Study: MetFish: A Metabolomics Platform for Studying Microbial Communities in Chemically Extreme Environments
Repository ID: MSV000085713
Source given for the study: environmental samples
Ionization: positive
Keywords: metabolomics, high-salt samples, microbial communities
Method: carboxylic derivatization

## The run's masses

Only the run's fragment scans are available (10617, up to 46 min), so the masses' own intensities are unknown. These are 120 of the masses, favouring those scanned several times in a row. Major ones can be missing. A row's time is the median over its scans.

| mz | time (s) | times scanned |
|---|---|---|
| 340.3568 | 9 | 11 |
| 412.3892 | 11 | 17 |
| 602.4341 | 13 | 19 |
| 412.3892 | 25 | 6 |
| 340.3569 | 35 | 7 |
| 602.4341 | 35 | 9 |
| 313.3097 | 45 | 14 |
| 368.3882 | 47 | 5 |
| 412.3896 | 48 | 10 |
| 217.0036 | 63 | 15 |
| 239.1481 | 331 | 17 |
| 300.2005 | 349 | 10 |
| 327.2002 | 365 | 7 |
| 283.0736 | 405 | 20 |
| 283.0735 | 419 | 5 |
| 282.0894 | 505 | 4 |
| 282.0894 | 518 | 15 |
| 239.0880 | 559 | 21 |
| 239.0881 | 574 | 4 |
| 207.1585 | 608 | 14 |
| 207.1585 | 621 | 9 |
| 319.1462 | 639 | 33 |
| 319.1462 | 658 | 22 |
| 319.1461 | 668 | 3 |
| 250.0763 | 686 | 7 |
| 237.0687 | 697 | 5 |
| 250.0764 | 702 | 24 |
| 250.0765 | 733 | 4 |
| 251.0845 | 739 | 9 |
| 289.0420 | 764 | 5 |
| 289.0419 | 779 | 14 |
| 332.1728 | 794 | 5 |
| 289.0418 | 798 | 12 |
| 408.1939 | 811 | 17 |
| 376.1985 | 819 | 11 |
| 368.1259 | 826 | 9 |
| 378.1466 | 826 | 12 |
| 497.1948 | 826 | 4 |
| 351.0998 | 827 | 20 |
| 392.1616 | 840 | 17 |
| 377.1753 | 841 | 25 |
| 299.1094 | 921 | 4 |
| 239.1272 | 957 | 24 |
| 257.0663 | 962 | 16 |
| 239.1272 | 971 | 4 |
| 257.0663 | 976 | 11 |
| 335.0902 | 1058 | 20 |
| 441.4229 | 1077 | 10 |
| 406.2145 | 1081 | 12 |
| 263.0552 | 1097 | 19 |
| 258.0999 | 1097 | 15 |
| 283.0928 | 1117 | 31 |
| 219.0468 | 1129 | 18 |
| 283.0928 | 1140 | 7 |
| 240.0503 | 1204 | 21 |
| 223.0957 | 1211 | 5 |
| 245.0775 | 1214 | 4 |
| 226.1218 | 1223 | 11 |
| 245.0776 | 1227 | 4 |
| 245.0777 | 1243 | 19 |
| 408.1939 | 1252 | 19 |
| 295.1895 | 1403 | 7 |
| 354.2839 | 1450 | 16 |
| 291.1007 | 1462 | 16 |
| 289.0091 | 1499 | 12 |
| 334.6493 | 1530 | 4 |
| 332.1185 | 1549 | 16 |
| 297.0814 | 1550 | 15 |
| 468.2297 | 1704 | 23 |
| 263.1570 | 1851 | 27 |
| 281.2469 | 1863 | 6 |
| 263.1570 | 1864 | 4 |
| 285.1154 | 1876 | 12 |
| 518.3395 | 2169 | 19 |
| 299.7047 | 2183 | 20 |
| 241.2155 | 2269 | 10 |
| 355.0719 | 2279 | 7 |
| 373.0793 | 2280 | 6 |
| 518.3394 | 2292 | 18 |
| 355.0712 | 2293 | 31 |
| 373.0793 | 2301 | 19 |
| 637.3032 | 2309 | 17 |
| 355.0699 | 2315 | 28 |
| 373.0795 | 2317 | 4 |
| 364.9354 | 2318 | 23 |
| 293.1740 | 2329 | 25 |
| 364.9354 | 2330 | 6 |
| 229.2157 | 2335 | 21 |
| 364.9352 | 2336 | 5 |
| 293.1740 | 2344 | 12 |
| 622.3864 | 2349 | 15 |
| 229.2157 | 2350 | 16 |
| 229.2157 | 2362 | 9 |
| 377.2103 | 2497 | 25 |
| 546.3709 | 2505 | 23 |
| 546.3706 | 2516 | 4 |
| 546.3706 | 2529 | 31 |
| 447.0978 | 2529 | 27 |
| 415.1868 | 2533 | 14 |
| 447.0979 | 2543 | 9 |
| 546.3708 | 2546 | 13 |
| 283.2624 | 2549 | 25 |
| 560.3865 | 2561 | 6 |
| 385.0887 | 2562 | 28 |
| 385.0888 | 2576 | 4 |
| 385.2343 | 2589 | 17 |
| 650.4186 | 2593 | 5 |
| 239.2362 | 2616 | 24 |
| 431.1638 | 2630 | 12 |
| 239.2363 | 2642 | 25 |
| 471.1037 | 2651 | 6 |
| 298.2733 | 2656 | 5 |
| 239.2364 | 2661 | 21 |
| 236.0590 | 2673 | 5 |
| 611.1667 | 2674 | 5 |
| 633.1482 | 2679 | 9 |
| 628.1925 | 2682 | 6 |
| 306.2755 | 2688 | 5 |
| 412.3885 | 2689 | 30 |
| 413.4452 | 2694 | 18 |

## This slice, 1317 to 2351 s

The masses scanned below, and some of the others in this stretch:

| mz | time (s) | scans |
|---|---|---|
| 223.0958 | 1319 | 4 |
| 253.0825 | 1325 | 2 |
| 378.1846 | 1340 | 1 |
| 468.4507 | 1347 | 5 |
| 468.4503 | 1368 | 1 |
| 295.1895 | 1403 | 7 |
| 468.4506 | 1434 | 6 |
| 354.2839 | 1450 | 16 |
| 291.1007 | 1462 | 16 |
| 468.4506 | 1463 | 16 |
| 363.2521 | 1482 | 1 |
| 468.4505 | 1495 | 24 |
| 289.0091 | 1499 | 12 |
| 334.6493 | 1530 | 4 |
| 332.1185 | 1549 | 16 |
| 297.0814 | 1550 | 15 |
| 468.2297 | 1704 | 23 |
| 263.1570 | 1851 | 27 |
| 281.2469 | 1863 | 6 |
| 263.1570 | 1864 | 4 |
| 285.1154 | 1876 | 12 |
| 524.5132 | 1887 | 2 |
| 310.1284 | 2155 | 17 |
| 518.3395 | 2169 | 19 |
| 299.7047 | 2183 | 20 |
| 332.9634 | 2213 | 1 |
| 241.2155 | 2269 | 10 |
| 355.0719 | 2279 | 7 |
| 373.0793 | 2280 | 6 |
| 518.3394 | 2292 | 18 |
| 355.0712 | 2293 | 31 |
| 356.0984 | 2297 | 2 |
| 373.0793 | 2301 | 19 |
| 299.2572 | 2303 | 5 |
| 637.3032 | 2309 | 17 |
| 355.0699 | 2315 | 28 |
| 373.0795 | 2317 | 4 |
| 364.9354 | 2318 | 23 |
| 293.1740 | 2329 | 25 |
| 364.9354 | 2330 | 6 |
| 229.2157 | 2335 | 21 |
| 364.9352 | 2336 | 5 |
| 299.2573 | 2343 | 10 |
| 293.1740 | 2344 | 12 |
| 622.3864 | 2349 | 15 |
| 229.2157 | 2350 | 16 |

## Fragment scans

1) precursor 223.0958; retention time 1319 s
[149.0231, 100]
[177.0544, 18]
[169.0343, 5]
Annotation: Fragment formulas: 177.0544 C10H9O3+, 149.0231 C8H5O3+. [M+H]+ of C12H14O4, probably Diethyl phthalate, CCOC(=O)c1ccccc1C(=O)OCC. Class: Benzene and substituted derivatives.
Possible structures for C12H14O4 [M+H]+ (probability):
Diethyl phthalate, CCOC(=O)c1ccccc1C(=O)OCC: 0.88
3,3-diethoxy-2-benzofuran-1-one, CCOC1(OCC)OC(=O)c2ccccc21: 0.05
none of these: 0.07

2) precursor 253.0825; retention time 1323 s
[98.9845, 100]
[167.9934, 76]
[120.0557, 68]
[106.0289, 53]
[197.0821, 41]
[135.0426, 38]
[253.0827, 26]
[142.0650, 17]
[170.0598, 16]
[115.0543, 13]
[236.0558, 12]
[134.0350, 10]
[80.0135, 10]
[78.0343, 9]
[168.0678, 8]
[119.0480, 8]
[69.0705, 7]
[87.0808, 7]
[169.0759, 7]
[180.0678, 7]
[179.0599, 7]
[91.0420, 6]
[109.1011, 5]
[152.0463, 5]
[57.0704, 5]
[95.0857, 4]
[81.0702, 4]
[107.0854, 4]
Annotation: Assigned ions: 197.0821 C11H9N4+, 134.0350 C6H4N3O+, 120.0557 C6H6N3+, 106.0289 C6H4NO+. C12H9N6O+; most likely C12H8N6O as [M+H]+. No structure assigned.
Possible structures for C12H8N6O [M+H]+ (probability):
1-(benzotriazol-1-yloxy)benzotriazole, c1ccc2c(c1)nnn2On1nnc2ccccc21: 0.17
5-(2H-benzotriazol-5-yloxy)-2H-benzotriazole, c1cc2n[nH]nc2cc1Oc1ccc2n[nH]nc2c1: 0.05
none of these: 0.78

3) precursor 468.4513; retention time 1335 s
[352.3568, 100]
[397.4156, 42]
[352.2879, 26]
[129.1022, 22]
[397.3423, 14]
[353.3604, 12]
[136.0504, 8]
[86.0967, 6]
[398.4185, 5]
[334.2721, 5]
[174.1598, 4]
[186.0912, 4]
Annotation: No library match. Formula candidates: C28H58N3O2+ 0.22. Small ions: 129.1022 C6H13N2O+, 86.0967 C5H12N+.

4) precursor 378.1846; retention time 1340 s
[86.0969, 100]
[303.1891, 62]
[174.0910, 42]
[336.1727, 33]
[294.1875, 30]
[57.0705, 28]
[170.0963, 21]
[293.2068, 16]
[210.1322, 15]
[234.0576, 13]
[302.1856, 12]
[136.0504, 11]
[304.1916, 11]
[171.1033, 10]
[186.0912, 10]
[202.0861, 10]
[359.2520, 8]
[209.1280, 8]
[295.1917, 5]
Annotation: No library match. Formula: undetermined. Small ions: 170.0963 C12H12N+, 86.0969 C5H12N+, 57.0705 C4H9+.

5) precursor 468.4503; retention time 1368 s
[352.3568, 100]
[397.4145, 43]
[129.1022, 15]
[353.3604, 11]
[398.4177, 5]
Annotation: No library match. Formula candidates: C28H58N3O2+ 0.66. If right, neutral C28H57N3O2, [M+H]+. If C28H58N3O2+: fragments: 397.4145 C25H53N2O+, 352.3568 C23H46NO+, 129.1022 C6H13N2O+.

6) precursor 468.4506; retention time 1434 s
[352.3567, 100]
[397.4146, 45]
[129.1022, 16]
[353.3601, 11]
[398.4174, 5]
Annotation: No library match. Formula candidates: C28H58N3O2+ 0.77. If right, neutral C28H57N3O2, [M+H]+. If C28H58N3O2+: peaks explained: 397.4146 C25H53N2O+, 352.3567 C23H46NO+, 129.1022 C6H13N2O+.

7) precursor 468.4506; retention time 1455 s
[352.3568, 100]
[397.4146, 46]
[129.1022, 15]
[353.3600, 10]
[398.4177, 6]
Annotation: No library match. Formula candidates: C28H58N3O2+ 0.77. If right, neutral C28H57N3O2, [M+H]+. If C28H58N3O2+: peaks explained: 397.4146 C25H53N2O+, 352.3568 C23H46NO+.

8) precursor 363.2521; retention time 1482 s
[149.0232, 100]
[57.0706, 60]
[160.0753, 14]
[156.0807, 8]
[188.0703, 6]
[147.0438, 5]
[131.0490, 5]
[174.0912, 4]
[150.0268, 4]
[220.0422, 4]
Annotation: Ion formula probably C22H35O4+. The call may need more than this one scan.
Possible structures for C22H34O4 [M+H]+ (probability):
Diisoheptyl phthalate, CC(C)CCCCOC(=O)c1ccccc1C(=O)OCCCCC(C)C: 0.13
Diheptyl phthalate, CCCCCCCOC(=O)c1ccccc1C(=O)OCCCCCCC: 0.07
none of these: 0.80

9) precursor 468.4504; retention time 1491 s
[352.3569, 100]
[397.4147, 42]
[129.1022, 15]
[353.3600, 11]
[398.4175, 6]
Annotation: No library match. Formula candidates: C28H58N3O2+ 0.71. If right, neutral C28H57N3O2, [M+H]+. If C28H58N3O2+: assigned product ions: 397.4147 C25H53N2O+, 352.3569 C23H46NO+, 129.1022 C6H13N2O+.

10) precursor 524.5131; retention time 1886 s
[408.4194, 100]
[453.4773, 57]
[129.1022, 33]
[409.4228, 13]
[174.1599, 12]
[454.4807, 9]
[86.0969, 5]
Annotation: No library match. Formula candidates: C32H66N3O2+ 0.55. If right, neutral C32H65N3O2, [M+H]+. Small ions: 174.1599 C8H20N3O+, 129.1022 C6H13N2O+.

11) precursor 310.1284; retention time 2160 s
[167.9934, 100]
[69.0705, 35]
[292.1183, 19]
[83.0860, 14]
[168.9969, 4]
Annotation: Fragment formulas: 292.1183 C16H22NS2+, 167.9934 C7H6NS2+, 83.0860 C6H11+, 69.0705 C5H9+. C16H24NOS2+; most likely C16H23NOS2 as [M+H]+. No structure assigned. Class: Benzothiazoles.

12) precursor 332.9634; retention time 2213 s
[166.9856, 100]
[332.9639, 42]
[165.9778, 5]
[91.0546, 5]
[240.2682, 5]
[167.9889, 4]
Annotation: The ion at 166.9856 would be the monomer if this is a proton-bound dimer. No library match. Formula candidates: C7H8N2NaO8P2+ 0.09. Small ions: 91.0546 C7H7+.

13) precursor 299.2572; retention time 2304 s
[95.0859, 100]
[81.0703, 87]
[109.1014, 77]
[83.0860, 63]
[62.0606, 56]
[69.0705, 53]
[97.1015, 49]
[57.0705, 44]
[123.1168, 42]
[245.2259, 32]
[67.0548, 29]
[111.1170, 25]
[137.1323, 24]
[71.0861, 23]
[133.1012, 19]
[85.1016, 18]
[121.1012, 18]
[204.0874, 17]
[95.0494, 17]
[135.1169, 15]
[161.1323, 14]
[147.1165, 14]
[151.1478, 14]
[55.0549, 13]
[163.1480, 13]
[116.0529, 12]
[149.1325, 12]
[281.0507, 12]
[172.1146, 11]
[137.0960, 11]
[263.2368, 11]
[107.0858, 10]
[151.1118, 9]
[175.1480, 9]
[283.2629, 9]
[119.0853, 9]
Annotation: Peaks explained: 109.1014 C8H13+, 97.1015 C7H13+, 95.0859 C7H11+, 83.0860 C6H11+, 81.0703 C6H9+, 69.0705 C5H9+. C18H35O3+; most likely C18H34O3 as [M+H]+. No structure assigned. Class: Fatty Acyls.
Possible structures for C18H34O3 [M+H]+ (probability):
9-Oxooctadecanoic acid, CCCCCCCCCC(=O)CCCCCCCC(=O)O: 0.46
10-Oxooctadecanoic acid, CCCCCCCCC(=O)CCCCCCCCC(=O)O: 0.05
FA 18:1+1O, CCCCCCCCC1OC1CCCCCCCC(=O)O: 0.04
none of these: 0.45

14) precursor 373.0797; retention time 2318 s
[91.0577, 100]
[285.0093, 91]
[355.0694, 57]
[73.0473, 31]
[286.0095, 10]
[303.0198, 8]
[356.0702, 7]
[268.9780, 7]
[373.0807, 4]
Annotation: Reads as siloxane background ion.

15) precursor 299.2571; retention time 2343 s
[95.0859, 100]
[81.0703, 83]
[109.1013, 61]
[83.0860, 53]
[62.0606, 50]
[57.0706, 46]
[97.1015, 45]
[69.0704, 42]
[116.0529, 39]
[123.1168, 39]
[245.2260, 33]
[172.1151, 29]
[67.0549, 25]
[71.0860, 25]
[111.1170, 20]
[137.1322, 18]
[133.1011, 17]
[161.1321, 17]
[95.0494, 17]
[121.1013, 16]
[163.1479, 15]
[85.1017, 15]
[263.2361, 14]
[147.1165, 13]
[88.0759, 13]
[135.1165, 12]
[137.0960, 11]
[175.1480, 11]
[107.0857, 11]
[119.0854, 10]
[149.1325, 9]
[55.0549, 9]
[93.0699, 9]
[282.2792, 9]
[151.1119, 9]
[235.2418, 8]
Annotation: Fragment formulas: 109.1013 C8H13+, 97.1015 C7H13+, 95.0859 C7H11+, 83.0860 C6H11+, 81.0703 C6H9+, 57.0706 C4H9+. C18H35O3+; most likely C18H34O3 as [M+H]+. No structure assigned.
Possible structures for C18H34O3 [M+H]+ (probability):
9-Oxooctadecanoic acid, CCCCCCCCCC(=O)CCCCCCCC(=O)O: 0.46
10-Oxooctadecanoic acid, CCCCCCCCC(=O)CCCCCCCCC(=O)O: 0.05
FA 18:1+1O, CCCCCCCCC1OC1CCCCCCCC(=O)O: 0.04
none of these: 0.45

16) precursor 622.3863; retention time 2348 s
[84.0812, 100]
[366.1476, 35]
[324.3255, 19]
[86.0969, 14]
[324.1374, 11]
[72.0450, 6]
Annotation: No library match. Formula: undetermined. Small ions: 86.0969 C5H12N+, 84.0812 C5H10N+, 72.0450 C3H6NO+.

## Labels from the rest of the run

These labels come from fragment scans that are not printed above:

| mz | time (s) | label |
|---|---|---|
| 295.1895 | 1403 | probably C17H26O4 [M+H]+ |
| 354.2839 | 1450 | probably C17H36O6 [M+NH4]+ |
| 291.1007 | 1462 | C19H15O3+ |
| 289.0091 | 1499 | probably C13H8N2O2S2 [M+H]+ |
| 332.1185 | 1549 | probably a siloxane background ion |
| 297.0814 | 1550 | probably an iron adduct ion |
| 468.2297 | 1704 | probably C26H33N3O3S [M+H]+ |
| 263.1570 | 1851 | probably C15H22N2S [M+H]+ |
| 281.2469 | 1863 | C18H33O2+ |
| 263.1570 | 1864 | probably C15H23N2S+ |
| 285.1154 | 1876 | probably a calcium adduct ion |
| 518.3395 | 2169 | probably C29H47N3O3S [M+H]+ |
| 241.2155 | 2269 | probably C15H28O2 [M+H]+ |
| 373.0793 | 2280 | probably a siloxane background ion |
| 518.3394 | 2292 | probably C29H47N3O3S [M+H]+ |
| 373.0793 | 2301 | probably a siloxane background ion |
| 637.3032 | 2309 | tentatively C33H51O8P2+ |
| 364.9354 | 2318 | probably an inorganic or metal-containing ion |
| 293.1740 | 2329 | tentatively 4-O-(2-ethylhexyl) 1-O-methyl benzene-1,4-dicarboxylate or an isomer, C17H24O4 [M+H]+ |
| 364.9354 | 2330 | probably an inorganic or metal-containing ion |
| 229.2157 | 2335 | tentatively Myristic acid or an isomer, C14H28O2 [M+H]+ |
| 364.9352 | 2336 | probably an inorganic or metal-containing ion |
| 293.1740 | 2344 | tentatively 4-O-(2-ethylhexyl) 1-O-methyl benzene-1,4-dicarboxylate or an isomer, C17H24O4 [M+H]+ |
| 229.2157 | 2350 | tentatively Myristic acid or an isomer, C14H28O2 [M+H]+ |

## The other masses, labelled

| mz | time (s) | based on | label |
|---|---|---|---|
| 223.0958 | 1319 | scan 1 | likely Diethyl phthalate, C12H14O4 [M+H]+, usually a lab contaminant |
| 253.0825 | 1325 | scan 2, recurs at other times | probably C12H8N6O [M+H]+ (perhaps background, or a peak's tail) |
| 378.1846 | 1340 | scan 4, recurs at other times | unassigned (perhaps background, or a peak's tail) |
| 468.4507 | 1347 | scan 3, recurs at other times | unassigned (perhaps background, or a peak's tail) |
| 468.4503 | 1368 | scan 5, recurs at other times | unassigned (perhaps background, or a peak's tail) |
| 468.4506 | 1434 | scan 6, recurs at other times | unassigned (perhaps background, or a peak's tail) |
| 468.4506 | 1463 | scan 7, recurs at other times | unassigned (perhaps background, or a peak's tail) |
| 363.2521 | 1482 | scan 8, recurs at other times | tentatively C22H35O4+ (perhaps background, or a peak's tail) |
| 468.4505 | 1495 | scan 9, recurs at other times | unassigned (perhaps background, or a peak's tail) |
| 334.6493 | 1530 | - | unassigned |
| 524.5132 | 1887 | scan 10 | unassigned |
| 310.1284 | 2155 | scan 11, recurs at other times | probably C16H23NOS2 [M+H]+ (perhaps background, or a peak's tail) |
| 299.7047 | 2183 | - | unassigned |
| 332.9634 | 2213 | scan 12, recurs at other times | unassigned (perhaps background, or a peak's tail) |
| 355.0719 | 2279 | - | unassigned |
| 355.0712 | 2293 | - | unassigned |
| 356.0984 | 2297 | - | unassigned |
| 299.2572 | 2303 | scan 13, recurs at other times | probably C18H34O3 [M+H]+ (perhaps background, or a peak's tail) |
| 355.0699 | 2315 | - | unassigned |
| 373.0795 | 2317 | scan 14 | probably a siloxane background ion |
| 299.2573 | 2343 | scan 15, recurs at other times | probably C18H34O3 [M+H]+ (perhaps background, or a peak's tail) |
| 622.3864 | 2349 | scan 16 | unassigned |